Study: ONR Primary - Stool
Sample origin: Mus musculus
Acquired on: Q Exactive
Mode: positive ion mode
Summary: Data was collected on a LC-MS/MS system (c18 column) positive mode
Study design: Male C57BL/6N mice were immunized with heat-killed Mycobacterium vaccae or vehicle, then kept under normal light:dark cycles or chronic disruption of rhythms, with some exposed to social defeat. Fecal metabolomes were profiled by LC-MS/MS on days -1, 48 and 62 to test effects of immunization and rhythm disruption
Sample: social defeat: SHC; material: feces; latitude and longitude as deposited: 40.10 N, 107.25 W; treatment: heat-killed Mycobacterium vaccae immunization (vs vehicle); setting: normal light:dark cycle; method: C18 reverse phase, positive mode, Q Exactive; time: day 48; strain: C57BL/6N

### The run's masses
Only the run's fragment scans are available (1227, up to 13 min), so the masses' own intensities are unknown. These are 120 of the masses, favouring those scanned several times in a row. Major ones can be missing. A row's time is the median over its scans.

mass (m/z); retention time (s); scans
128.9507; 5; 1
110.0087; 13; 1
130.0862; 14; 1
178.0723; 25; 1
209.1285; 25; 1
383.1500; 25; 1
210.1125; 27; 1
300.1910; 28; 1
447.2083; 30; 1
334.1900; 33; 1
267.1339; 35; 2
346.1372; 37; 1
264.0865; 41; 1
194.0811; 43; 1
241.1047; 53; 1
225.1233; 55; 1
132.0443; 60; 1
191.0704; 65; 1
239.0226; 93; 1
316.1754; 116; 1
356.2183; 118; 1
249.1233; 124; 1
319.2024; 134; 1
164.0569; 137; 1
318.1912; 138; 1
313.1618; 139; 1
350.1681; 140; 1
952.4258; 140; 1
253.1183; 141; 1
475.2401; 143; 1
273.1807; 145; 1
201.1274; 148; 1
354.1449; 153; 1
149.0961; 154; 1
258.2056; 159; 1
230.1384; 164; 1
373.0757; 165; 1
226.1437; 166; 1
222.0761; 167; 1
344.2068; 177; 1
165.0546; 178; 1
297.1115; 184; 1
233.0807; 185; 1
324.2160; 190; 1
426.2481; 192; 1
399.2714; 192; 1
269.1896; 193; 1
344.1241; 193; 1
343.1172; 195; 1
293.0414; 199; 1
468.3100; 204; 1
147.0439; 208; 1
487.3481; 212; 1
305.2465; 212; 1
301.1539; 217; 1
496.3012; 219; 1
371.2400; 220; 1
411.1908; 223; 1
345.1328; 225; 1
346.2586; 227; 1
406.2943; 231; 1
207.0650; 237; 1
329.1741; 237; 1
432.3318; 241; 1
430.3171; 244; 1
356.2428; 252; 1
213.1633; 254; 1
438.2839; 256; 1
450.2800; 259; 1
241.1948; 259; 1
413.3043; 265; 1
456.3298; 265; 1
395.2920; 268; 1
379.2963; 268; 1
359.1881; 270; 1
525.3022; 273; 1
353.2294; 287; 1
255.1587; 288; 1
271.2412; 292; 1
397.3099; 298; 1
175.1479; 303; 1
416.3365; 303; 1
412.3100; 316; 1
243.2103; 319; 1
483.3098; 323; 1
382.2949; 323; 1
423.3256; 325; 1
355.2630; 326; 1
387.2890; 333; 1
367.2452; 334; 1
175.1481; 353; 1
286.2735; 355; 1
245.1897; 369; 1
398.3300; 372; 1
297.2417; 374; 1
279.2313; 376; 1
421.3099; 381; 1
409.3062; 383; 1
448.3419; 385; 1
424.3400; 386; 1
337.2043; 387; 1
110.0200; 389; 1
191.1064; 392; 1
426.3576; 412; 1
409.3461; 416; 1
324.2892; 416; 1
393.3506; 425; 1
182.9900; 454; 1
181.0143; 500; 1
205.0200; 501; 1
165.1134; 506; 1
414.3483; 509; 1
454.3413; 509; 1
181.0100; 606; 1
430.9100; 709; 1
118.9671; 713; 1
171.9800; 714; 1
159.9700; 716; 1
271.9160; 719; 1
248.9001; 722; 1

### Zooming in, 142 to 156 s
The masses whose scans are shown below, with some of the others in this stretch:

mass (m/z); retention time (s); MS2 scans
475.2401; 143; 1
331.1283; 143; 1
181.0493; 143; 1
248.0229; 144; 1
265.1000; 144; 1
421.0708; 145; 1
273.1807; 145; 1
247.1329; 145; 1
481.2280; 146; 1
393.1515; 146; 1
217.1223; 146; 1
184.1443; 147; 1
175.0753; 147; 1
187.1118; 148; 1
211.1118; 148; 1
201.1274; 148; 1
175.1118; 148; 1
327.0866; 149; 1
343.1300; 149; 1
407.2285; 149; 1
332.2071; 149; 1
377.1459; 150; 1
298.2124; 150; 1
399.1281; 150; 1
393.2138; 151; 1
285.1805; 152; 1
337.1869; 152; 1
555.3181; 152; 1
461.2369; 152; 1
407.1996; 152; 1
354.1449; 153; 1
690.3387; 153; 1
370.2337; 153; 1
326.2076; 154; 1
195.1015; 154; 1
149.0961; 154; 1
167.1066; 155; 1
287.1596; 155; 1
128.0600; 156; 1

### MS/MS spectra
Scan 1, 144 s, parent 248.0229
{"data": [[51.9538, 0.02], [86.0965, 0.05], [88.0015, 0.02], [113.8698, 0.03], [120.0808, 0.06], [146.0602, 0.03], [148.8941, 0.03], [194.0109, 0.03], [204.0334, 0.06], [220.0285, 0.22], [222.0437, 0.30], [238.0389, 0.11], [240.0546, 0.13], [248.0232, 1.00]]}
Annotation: Probably not a sample metabolite as such: calcium adduct ion, CaC10H10NO4+.

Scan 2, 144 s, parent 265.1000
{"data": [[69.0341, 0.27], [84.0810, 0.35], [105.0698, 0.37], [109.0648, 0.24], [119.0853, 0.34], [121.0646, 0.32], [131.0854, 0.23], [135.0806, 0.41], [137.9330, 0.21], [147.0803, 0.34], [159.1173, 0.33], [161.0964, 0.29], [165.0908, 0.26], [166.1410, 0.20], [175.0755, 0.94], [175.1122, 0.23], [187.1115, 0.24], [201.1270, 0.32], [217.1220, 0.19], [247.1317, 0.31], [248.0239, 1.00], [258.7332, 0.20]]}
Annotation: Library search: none. Formula: undetermined. Low-mass fragments fit 159.1173 C12H15+, 135.0806 C9H11O+, 131.0854 C10H11+, 119.0853 C9H11+, 109.0648 C7H9O+, 105.0698 C8H9+, 84.0810 C5H10N+, 69.0341 C4H5O+.

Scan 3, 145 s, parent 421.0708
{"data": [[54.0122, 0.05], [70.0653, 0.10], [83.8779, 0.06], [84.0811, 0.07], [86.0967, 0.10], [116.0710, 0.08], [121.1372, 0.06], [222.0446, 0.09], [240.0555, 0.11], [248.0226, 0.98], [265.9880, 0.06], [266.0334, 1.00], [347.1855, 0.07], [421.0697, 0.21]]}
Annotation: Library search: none. Ranked ion formulas (unconfirmed): C24H15ClN2NaO2+ 0.13. Low-mass fragments fit 116.0710 C5H10NO2+, 86.0967 C5H12N+, 84.0811 C5H10N+, 70.0653 C4H8N+.

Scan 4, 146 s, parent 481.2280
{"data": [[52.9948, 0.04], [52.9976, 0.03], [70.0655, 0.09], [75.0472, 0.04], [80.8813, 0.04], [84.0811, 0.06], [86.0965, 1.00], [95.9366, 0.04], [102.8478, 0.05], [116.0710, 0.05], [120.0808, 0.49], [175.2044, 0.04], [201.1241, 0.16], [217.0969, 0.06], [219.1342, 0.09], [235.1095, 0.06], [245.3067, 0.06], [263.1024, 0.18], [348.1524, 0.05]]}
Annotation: Likely formula C22H32N4O8 ([M+H]+, ion C22H33N4O8+). Likely class: Polypeptides.
Chance of each structure for C22H32N4O8 [M+H]+:
  CC(C)CC(NC(=O)C(CC(=O)O)NC(=O)C(N)Cc1ccccc1)C(=O)NC(CO)C(=O)O (in silico) (0.10)
  something else (0.90)
Assigned peaks:
  m/z 263.1024 C13H15N2O4+
  m/z 219.1342 C9H19N2O4+
  m/z 217.0969 C12H13N2O2+
  m/z 201.1241 C9H17N2O3+
  m/z 120.0808 C8H10N+
  m/z 116.0710 C5H10NO2+
  m/z 86.0965 C5H12N+
  m/z 84.0811 C5H10N+
  m/z 70.0655 C4H8N+

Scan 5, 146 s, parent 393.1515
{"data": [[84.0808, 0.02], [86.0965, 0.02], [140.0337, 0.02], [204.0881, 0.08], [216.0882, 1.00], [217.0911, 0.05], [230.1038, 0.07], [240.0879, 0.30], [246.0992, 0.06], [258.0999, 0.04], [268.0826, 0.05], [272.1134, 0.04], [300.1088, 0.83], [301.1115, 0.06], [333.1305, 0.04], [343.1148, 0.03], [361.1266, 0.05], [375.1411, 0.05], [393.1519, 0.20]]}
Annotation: [M+H]+ of C16H20N6O6; best candidate, uncertain: COC(=O)NC(C(=O)OC)C(O)Cc1c(C)nc2n(C)c3nc[nH]c3c(=O)n12. Likely class: Carboxylic acids and derivatives.
Chance of each structure for C16H20N6O6 [M+H]+:
  COC(=O)NC(C(=O)OC)C(O)Cc1c(C)nc2n(C)c3nc[nH]c3c(=O)n12 (0.67)
  COC(=O)NC(CC(O)c1c(C)nc2n(C)c3nc[nH]c3c(=O)n12)C(=O)OC (in silico) (0.03)
  something else (0.30)
Assigned peaks:
  m/z 393.1519 C16H21N6O6+ (precursor)
  m/z 375.1411 C16H19N6O5+ (H2O lost)
  m/z 361.1266 C15H17N6O5+ (CH4O lost)
  m/z 300.1088 C14H14N5O3+ (C2H7NO3 lost)
  m/z 246.0992 C11H12N5O2+
  m/z 240.0879 C12H10N5O+
  m/z 230.1038 C11H12N5O+
  m/z 216.0882 C10H10N5O+
  m/z 204.0881 C9H10N5O+

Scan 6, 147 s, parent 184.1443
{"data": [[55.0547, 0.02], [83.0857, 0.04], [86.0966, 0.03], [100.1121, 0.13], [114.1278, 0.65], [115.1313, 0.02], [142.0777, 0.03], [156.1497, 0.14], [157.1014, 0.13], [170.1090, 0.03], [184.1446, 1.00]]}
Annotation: Likely formula C9H17N3O ([M+H]+, ion C9H18N3O+). Likely class: Carboxylic acids and derivatives.
Chance of each structure for C9H17N3O [M+H]+:
  CCCCCC1C(=O)N=C(N)N1C (in silico) (0.16)
  something else (0.84)
Assigned peaks:
  m/z 184.1446 C9H18N3O+ (precursor)
  m/z 156.1497 C8H18N3+ (CO lost)
  m/z 114.1278 C7H16N+ (C2H2N2O lost)
  m/z 100.1121 C6H14N+ (C3H4N2O lost)
  m/z 86.0966 C5H12N+ (C4H6N2O lost)
  m/z 83.0857 C6H11+

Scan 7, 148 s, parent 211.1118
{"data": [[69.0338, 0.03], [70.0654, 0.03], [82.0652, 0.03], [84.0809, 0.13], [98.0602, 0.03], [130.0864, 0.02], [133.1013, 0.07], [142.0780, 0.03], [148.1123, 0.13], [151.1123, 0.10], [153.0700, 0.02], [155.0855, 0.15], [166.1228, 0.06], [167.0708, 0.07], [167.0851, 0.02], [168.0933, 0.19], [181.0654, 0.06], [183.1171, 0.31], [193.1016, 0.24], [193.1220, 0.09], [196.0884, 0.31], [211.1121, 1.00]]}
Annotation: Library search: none. Formula: undetermined. Mass differences fit H2O to 193.1016, CO to 183.1171. Low-mass fragments fit 155.0855 C12H11+, 148.1123 C10H14N+, 133.1013 C10H13+.

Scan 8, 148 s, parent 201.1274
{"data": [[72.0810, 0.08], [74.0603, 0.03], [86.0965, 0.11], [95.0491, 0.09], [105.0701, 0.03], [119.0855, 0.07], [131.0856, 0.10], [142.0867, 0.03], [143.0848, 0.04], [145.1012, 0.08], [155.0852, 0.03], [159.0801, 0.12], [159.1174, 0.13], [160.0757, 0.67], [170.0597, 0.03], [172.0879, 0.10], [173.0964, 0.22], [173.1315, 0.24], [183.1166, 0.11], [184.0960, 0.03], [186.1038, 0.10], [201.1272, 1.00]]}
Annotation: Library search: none. Formula: undetermined. Mass differences fit H2O to 183.1166, C2H4 to 173.0964, C2H2O to 159.1174, C3H6 to 159.0801. Low-mass fragments fit 159.1174 C12H15+, 145.1012 C11H13+, 143.0848 C11H11+, 131.0856 C10H11+, 119.0855 C9H11+, 105.0701 C8H9+, 95.0491 C6H7O+.

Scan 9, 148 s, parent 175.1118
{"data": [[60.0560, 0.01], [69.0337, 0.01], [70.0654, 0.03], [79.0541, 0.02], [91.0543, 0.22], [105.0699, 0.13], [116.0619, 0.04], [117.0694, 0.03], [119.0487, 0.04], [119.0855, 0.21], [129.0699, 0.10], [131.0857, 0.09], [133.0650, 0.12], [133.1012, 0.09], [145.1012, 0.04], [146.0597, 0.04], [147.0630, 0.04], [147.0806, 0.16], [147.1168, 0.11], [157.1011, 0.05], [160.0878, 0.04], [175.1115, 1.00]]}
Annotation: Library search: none. Formula: undetermined. Mass differences fit CO to 147.1168, C2H4 to 147.0806, C3H6 to 133.0650, C2H6O to 129.0699. Low-mass fragments fit 157.1011 C12H13+, 147.1168 C11H15+, 145.1012 C11H13+, 133.1012 C10H13+, 131.0857 C10H11+, 129.0699 C10H9+, 119.0855 C9H11+, 117.0694 C9H9+, 105.0699 C8H9+, 91.0543 C7H7+, 79.0541 C6H7+, 69.0337 C4H5O+.

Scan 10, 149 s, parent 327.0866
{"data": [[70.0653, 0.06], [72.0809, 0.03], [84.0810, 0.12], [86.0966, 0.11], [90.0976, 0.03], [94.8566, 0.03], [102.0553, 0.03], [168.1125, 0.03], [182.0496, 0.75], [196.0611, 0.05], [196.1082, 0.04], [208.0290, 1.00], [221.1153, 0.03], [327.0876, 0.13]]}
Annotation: [M+H]+ of C11H14N6O4S; best candidate, uncertain: CSc1nc(NC(=O)NC(C(=O)O)C(C)O)c2[nH]cnc2n1.
Chance of each structure for C11H14N6O4S [M+H]+:
  CSc1nc(NC(=O)NC(C(=O)O)C(C)O)c2[nH]cnc2n1 (0.56)
  something else (0.44)
Assigned peaks:
  m/z 327.0876 C11H15N6O4S+ (precursor)
  m/z 208.0290 C7H6N5OS+
  m/z 182.0496 C6H8N5S+
  m/z 86.0966 C5H12N+
  m/z 84.0810 C5H10N+
  m/z 70.0653 C4H8N+

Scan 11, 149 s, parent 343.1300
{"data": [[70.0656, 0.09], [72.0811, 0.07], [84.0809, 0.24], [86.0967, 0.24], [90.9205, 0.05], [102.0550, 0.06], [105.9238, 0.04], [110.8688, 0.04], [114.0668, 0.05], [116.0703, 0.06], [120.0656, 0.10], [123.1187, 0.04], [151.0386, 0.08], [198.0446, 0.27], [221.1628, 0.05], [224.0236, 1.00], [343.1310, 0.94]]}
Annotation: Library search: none. Formula: undetermined. Low-mass fragments fit 120.0656 C4H10NO3+, 116.0703 C5H10NO2+, 102.0550 C4H8NO2+, 86.0967 C5H12N+, 84.0809 C5H10N+, 72.0811 C4H10N+, 70.0656 C4H8N+.

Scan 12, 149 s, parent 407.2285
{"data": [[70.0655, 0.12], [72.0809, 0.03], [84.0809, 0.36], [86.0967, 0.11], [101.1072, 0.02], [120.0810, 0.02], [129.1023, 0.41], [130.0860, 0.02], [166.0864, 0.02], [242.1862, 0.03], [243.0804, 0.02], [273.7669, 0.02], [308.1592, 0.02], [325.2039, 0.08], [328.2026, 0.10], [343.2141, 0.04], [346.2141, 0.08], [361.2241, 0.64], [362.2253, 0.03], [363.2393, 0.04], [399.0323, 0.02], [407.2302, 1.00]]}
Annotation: Tentative composition C20H31N4O5+. A better scan would help confirm this.
Assigned peaks:
  m/z 407.2302 C20H31N4O5+ (precursor)
  m/z 363.2393 C19H31N4O3+ (CO2 lost)
  m/z 361.2241 C19H29N4O3+ (CH2O2 lost)
  m/z 346.2141 C19H28N3O3+ (CH3NO2 lost)
  m/z 343.2141 C19H27N4O2+ (CH2O2 + H2O lost)
  m/z 328.2026 C19H26N3O2+ (CH5NO3 lost)
  m/z 325.2039 C19H25N4O+
  m/z 242.1862 C12H24N3O2+
  m/z 129.1023 C6H13N2O+
  m/z 86.0967 C5H12N+
  m/z 84.0809 C5H10N+
  m/z 72.0809 C4H10N+
  m/z 70.0655 C4H8N+

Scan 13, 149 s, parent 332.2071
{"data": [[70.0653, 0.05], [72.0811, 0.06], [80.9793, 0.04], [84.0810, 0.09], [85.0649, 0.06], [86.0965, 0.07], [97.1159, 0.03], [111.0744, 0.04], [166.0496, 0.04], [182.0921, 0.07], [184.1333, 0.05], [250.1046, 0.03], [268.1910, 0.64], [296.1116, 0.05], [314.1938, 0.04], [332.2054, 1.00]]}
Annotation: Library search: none. Ranked ion formulas (unconfirmed): C16H30NO6+ 0.86. Top candidate: [M+H]+ of C16H29NO6. Under C16H30NO6+: assigned product ions: 268.1910 C15H26NO3+, 184.1333 C10H18NO2+, 166.0496 C8H8NO3+, 86.0965 C5H12N+, 85.0649 C5H9O+, 84.0810 C5H10N+, 72.0811 C4H10N+, 70.0653 C4H8N+. Mass differences fit CH2O2 + H2O to 268.1910.

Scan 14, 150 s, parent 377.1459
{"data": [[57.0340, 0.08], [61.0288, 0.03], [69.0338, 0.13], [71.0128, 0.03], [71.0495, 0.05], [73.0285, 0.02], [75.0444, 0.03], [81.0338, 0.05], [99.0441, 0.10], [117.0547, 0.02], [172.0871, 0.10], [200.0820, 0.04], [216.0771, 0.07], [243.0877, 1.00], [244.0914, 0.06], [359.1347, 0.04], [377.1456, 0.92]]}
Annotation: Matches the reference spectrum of Riboflavin. Formula C17H20N4O6, ion [M+H]+, structure Cc1cc2nc3c(O)nc(=O)nc-3n(CC(O)C(O)C(O)CO)c2cc1C. Class: Organoheterocyclic compounds > Pteridines and derivatives.
Assigned peaks:
  m/z 377.1456 C17H21N4O6+ (precursor)
  m/z 359.1347 C17H19N4O5+ (H2O lost)
  m/z 243.0877 C12H11N4O2+ (piece *n1c2nc(=O)nc(O)c-2nc2cc(C)c(C)cc21)
  m/z 216.0771 C11H10N3O2+
  m/z 200.0820 C11H10N3O+
  m/z 172.0871 C10H10N3+
  m/z 117.0547 C5H9O3+
  m/z 99.0441 C5H7O2+
  m/z 81.0338 C5H5O+
  m/z 75.0444 C3H7O2+
  m/z 73.0285 C3H5O2+
  m/z 71.0495 C4H7O+
  m/z 71.0128 C3H3O2+
  m/z 69.0338 C4H5O+
  m/z 61.0288 C2H5O2+
  m/z 57.0340 C3H5O+

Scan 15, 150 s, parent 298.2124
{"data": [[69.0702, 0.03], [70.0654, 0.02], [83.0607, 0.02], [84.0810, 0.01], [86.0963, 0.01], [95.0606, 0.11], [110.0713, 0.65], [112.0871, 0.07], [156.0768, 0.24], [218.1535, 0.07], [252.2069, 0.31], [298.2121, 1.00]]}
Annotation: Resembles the [M+H]+ spectrum of a known compound (CCCCCC(CC)NC(Cc1cnc[nH]1)C(=O)O, m/z 268.2020); the precursor differs by +CH2O. Formula C15H27N3O3, [M+H]+.
Assigned peaks:
  m/z 298.2121 C15H28N3O3+ (precursor)
  m/z 252.2069 C14H26N3O+ (CH2O2 lost)
  m/z 156.0768 C6H10N3O2+
  m/z 112.0871 C5H10N3+
  m/z 110.0713 C5H8N3+
  m/z 95.0606 C5H7N2+
  m/z 83.0607 C4H7N2+

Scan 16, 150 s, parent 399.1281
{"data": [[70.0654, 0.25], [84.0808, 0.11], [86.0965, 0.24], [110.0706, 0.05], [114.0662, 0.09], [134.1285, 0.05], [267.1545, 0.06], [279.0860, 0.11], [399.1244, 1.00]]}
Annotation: Comes out with scan 14, and the two masses fit one molecule, C17H20N4O6, as [M+H]+ there and [M+Na]+ here. Without that clue: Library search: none. Ranked ion formulas (unconfirmed): C20H20FN4O2S+ 0.86; C12H24N4O9P+ 0.11. Top candidate: [M+H]+ of C20H19FN4O2S. Under C20H20FN4O2S+: assigned product ions: 279.0860 C15H16FO2S+, 114.0662 C4H8N3O+, 110.0706 C5H8N3+, 86.0965 C5H12N+, 84.0808 C5H10N+, 70.0654 C4H8N+.

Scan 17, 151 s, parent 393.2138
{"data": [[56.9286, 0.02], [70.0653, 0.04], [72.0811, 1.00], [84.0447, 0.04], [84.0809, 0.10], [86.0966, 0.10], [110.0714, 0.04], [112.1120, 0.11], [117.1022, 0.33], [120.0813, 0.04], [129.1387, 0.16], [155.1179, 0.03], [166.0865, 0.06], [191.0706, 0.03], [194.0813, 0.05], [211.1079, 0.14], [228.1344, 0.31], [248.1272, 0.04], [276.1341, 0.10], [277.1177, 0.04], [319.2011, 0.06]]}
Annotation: Likely Val-Gln-Phe, CC(C)C(N)C(=O)NC(CCC(N)=O)C(=O)NC(Cc1ccccc1)C(=O)O or a close isomer (C19H28N4O5, [M+H]+). Likely class: Polypeptides.
Assigned peaks:
  m/z 319.2011 C18H27N2O3+ (CH2N2O2 lost)
  m/z 277.1177 C14H17N2O4+
  m/z 276.1341 C14H18N3O3+
  m/z 228.1344 C10H18N3O3+
  m/z 211.1079 C10H15N2O3+
  m/z 194.0813 C10H12NO3+
  m/z 166.0865 C9H12NO2+
  m/z 129.1387 C7H17N2+
  m/z 117.1022 C5H13N2O+
  m/z 112.1120 C7H14N+
  m/z 110.0714 C5H8N3+
  m/z 86.0966 C5H12N+
  m/z 84.0809 C5H10N+
  m/z 84.0447 C4H6NO+
  m/z 72.0811 C4H10N+

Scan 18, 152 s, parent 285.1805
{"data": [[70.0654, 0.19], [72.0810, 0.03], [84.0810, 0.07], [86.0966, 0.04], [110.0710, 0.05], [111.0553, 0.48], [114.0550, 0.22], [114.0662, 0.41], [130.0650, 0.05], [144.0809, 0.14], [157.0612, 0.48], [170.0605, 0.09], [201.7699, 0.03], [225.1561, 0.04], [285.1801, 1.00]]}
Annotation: Tentative composition C14H25N2O4+. Another ion of the same compound would help confirm this.
Assigned peaks:
  m/z 285.1801 C14H25N2O4+ (precursor)
  m/z 157.0612 C6H9N2O3+
  m/z 144.0809 C10H10N+
  m/z 130.0650 C9H8N+
  m/z 114.0550 C5H8NO2+
  m/z 111.0553 C5H7N2O+
  m/z 86.0966 C5H12N+
  m/z 84.0810 C5H10N+
  m/z 72.0810 C4H10N+
  m/z 70.0654 C4H8N+

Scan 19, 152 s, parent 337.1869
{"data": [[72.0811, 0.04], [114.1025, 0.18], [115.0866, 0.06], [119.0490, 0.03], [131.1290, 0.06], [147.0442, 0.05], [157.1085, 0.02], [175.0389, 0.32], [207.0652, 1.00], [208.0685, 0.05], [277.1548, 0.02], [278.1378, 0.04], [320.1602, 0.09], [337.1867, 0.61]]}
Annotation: [M+H]+ of C16H24N4O4; best candidate, uncertain: Sinapoylagmatine, COc1cc(C=CC(=O)NCCCCN=C(N)N)cc(OC)c1O. Likely class: Cinnamic acids and derivatives.
Chance of each structure for C16H24N4O4 [M+H]+:
  Sinapoylagmatine, COc1cc(C=CC(=O)NCCCCN=C(N)N)cc(OC)c1O (0.64)
  something else (0.36)
Assigned peaks:
  m/z 337.1867 C16H25N4O4+ (precursor)
  m/z 320.1602 C16H22N3O4+ (NH3 lost)
  m/z 278.1378 C15H20NO4+ (CH5N3 lost)
  m/z 207.0652 C11H11O4+
  m/z 175.0389 C10H7O3+
  m/z 147.0442 C9H7O2+
  m/z 131.1290 C5H15N4+
  m/z 115.0866 C5H11N2O+
  m/z 114.1025 C5H12N3+

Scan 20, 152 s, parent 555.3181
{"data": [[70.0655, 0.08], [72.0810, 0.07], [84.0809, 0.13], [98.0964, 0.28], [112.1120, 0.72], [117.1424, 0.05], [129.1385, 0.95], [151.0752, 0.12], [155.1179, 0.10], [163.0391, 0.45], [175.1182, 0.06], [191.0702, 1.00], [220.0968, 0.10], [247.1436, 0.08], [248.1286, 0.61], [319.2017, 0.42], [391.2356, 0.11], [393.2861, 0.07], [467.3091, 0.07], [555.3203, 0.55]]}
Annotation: Likely formula C30H42N4O6 ([M+H]+, ion C30H43N4O6+).
Assigned peaks:
  m/z 555.3203 C30H43N4O6+ (precursor)
  m/z 393.2861 C21H37N4O3+
  m/z 319.2017 C18H27N2O3+
  m/z 248.1286 C14H18NO3+
  m/z 247.1436 C14H19N2O2+
  m/z 220.0968 C12H14NO3+
  m/z 191.0702 C11H11O3+
  m/z 175.1182 C6H15N4O2+
  m/z 163.0391 C9H7O3+
  m/z 155.1179 C8H15N2O+
  m/z 151.0752 C9H11O2+
  m/z 129.1385 C7H17N2+
  m/z 112.1120 C7H14N+
  m/z 98.0964 C6H12N+
  m/z 84.0809 C5H10N+
  m/z 72.0810 C4H10N+
  m/z 70.0655 C4H8N+

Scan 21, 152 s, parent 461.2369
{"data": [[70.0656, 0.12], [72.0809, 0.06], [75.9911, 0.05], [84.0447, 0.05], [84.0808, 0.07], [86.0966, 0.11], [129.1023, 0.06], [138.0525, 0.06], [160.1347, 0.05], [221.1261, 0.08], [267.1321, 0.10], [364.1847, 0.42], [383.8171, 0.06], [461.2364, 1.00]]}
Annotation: Likely formula C21H34N4O6 ([M+Na]+, ion C21H34N4NaO6+).
Assigned peaks:
  m/z 461.2364 C21H34N4NaO6+ (precursor)
  m/z 364.1847 C16H27N3NaO5+ (C5H7NO lost)
  m/z 267.1321 C11H20N2NaO4+
  m/z 221.1261 C10H18N2NaO2+
  m/z 138.0525 C5H9NNaO2+
  m/z 129.1023 C6H13N2O+
  m/z 86.0966 C5H12N+
  m/z 84.0808 C5H10N+
  m/z 84.0447 C4H6NO+
  m/z 72.0809 C4H10N+
  m/z 70.0656 C4H8N+

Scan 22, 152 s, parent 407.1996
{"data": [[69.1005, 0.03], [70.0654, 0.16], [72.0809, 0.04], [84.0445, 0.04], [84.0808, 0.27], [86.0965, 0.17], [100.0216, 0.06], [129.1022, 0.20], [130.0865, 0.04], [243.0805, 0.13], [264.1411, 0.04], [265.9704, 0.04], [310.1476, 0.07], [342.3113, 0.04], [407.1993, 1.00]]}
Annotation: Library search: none. Ranked ion formulas (unconfirmed): C21H31N2O4S+ 0.68. Top candidate: [M+H]+ of C21H30N2O4S. Under C21H31N2O4S+: fragment formulas: 310.1476 C16H24NO3S+, 264.1411 C15H22NOS+, 243.0805 C10H15N2O3S+, 130.0865 C6H12NO2+, 129.1022 C6H13N2O+, 100.0216 C4H6NS+, 86.0965 C5H12N+, 84.0808 C5H10N+, 84.0445 C4H6NO+, 72.0809 C4H10N+, 70.0654 C4H8N+.

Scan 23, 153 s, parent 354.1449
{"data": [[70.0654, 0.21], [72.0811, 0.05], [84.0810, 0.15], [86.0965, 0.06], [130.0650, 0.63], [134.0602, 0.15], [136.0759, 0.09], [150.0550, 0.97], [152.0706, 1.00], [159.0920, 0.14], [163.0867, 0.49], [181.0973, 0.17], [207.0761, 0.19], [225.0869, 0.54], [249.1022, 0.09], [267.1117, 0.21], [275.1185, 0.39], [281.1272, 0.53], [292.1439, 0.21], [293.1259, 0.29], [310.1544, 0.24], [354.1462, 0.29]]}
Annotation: Likely formula C19H19N3O4 ([M+H]+, ion C19H20N3O4+).
Chance of each structure for C19H19N3O4 [M+H]+:
  Cc1ncc(CO)c(C2NC(C(=O)O)Cc3c2[nH]c2ccccc32)c1O (0.46)
  Cc1ncc(CO)c(C=NC(Cc2c[nH]c3ccccc23)C(=O)O)c1O (0.09)
  O=C(O)C1=CC(=CC=NC(Cc2c[nH]c3ccccc23)C(=O)O)CCN1 (0.03)
  something else (0.42)
Assigned peaks:
  m/z 354.1462 C19H20N3O4+ (precursor)
  m/z 310.1544 C18H20N3O2+ (CO2 lost)
  m/z 292.1439 C18H18N3O+ (CH2O3 lost)
  m/z 281.1272 C17H17N2O2+ (C2H3NO2 lost)
  m/z 275.1185 C18H15N2O+ (CH5NO3 lost)
  m/z 267.1117 C16H15N2O2+ (C3H5NO2 lost)
  m/z 249.1022 C16H13N2O+
  m/z 225.0869 C10H13N2O4+
  m/z 207.0761 C10H11N2O3+
  m/z 181.0973 C9H13N2O2+
  m/z 163.0867 C9H11N2O+
  m/z 159.0920 C10H11N2+
  m/z 152.0706 C8H10NO2+
  m/z 150.0550 C8H8NO2+
  m/z 136.0759 C8H10NO+
  m/z 134.0602 C8H8NO+
  m/z 130.0650 C9H8N+
  m/z 86.0965 C5H12N+
  m/z 84.0810 C5H10N+
  m/z 72.0811 C4H10N+
  m/z 70.0654 C4H8N+

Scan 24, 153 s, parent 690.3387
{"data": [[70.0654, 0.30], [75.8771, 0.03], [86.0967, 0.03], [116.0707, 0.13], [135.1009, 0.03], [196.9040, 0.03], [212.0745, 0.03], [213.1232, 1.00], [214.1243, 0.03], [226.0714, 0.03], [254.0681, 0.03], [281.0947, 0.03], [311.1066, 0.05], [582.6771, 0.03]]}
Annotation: Ion formula C30H52N5O11S+; adduct and structure open.
Assigned peaks:
  m/z 213.1232 C10H17N2O3+
  m/z 116.0707 C5H10NO2+
  m/z 70.0654 C4H8N+

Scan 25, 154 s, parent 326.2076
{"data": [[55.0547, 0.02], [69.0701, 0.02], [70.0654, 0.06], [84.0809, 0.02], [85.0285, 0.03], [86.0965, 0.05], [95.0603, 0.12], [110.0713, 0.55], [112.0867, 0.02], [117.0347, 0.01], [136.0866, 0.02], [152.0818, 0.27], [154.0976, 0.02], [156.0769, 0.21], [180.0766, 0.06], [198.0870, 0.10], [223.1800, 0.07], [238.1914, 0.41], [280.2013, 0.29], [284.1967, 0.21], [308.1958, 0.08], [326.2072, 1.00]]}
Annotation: Likely formula C16H27N3O4 ([M+H]+, ion C16H28N3O4+). Likely class: Carboxylic acids and derivatives.
Assigned peaks:
  m/z 326.2072 C16H28N3O4+ (precursor)
  m/z 308.1958 C16H26N3O3+ (H2O lost)
  m/z 284.1967 C14H26N3O3+ (C2H2O lost)
  m/z 280.2013 C15H26N3O2+ (CH2O2 lost)
  m/z 238.1914 C13H24N3O+ (C3H4O3 lost)
  m/z 223.1800 C13H23N2O+
  m/z 198.0870 C8H12N3O3+
  m/z 180.0766 C8H10N3O2+
  m/z 156.0769 C6H10N3O2+
  m/z 152.0818 C7H10N3O+
  m/z 136.0866 C7H10N3+
  m/z 110.0713 C5H8N3+
  m/z 95.0603 C5H7N2+
  m/z 86.0965 C5H12N+
  m/z 85.0285 C4H5O2+
  m/z 70.0654 C4H8N+
  m/z 69.0701 C5H9+

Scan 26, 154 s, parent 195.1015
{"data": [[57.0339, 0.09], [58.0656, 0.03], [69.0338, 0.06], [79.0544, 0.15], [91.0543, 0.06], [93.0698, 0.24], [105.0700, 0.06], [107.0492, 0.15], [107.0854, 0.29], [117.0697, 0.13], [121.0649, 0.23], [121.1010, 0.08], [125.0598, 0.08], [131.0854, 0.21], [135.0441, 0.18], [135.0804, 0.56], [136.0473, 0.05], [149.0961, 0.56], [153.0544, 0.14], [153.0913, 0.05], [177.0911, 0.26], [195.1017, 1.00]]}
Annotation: Likely formula C11H14O3 ([M+H]+, ion C11H15O3+).
Chance of each structure for C11H14O3 [M+H]+:
  Galiellalactone, CC1C=C2C(=O)OC3CCC(C1)C23O (0.18)
  Dehydrololiolide, (R)-, CC1(C)CC(=O)CC2(C)OC(=O)C=C12 (0.06)
  4a,5-dimethyl-4,5,6,7-tetrahydroisochromene-1,3-dione, CC1CCC=C2C(=O)OC(=O)CC21C (0.04)
  8-methyl-2-oxatricyclo[6.3.0.01,5]undecane-3,9-dione, CC12CCC3CC(=O)OC31CCC2=O (0.03)
  something else (0.69)
Assigned peaks:
  m/z 195.1017 C11H15O3+ (precursor)
  m/z 177.0911 C11H13O2+ (H2O lost)
  m/z 153.0913 C9H13O2+ (C2H2O lost)
  m/z 153.0544 C8H9O3+ (C3H6 lost)
  m/z 149.0961 C10H13O+ (CH2O2 lost)
  m/z 135.0804 C9H11O+ (C2H4O2 lost)
  m/z 135.0441 C8H7O2+ (C3H8O lost)
  m/z 131.0854 C10H11+ (CH2O2 + H2O lost)
  m/z 125.0598 C7H9O2+ (C4H6O lost)
  m/z 121.1010 C9H13+ (C2H2O3 lost)
  m/z 121.0649 C8H9O+ (C3H6O2 lost)
  m/z 117.0697 C9H9+ (C2H6O3 lost)
  m/z 107.0854 C8H11+ (C3H4O3 lost)
  m/z 107.0492 C7H7O+ (C4H8O2 lost)
  m/z 105.0700 C8H9+ (C3H6O3 lost)
  m/z 93.0698 C7H9+
  m/z 91.0543 C7H7+
  m/z 79.0544 C6H7+
  m/z 69.0338 C4H5O+
  m/z 57.0339 C3H5O+

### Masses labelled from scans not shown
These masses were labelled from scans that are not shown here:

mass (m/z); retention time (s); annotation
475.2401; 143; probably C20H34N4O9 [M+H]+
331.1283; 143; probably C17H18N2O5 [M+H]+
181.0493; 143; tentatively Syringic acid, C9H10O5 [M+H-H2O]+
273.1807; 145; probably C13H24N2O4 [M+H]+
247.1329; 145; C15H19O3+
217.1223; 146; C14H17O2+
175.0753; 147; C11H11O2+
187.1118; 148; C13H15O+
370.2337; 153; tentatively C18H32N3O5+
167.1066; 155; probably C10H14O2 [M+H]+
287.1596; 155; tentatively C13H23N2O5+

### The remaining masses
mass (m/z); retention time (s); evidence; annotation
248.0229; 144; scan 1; probably a calcium adduct ion
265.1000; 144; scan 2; no label
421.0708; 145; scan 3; no label
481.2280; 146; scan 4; probably C22H32N4O8 [M+H]+
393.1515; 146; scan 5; tentatively COC(=O)NC(C(=O)OC)C(O)Cc1c(C)nc2n(C)c3nc[nH]c3c(=O)n12, C16H20N6O6 [M+H]+
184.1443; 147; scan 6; probably C9H17N3O [M+H]+
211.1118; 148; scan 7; no label
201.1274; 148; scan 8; no label
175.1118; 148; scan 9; no label
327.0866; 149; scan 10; tentatively CSc1nc(NC(=O)NC(C(=O)O)C(C)O)c2[nH]cnc2n1, C11H14N6O4S [M+H]+
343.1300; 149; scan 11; no label
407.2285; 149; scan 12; tentatively C20H31N4O5+
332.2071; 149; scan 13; no label
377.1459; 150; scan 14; putatively Riboflavin, C17H20N4O6 [M+H]+
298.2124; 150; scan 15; probably C15H27N3O3 [M+H]+
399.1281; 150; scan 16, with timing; probably [M+Na]+ of the molecule that gives 377.1459 (putatively Riboflavin)
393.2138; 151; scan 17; likely Val-Gln-Phe or an isomer, C19H28N4O5 [M+H]+
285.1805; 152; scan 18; tentatively C14H25N2O4+
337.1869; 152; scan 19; tentatively Sinapoylagmatine, C16H24N4O4 [M+H]+
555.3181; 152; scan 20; probably C30H42N4O6 [M+H]+
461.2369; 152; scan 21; probably C21H34N4O6 [M+Na]+
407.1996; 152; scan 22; no label
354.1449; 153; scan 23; probably C19H19N3O4 [M+H]+
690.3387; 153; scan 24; C30H52N5O11S+
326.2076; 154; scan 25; probably C16H27N3O4 [M+H]+
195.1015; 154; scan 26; probably C11H14O3 [M+H]+
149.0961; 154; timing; probably [M+H-H2O]+ of the molecule that gives 167.1066 (C10H14O2)
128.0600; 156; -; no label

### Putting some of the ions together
- At 150 s, 2 masses probably come from one molecule, putatively Riboflavin (C17H20N4O6): 377.1459 [M+H]+ and 399.1281 [M+Na]+.
- At 155 s, 2 masses probably come from one molecule, C10H14O2: 167.1066 [M+H]+ and 149.0961 [M+H-H2O]+.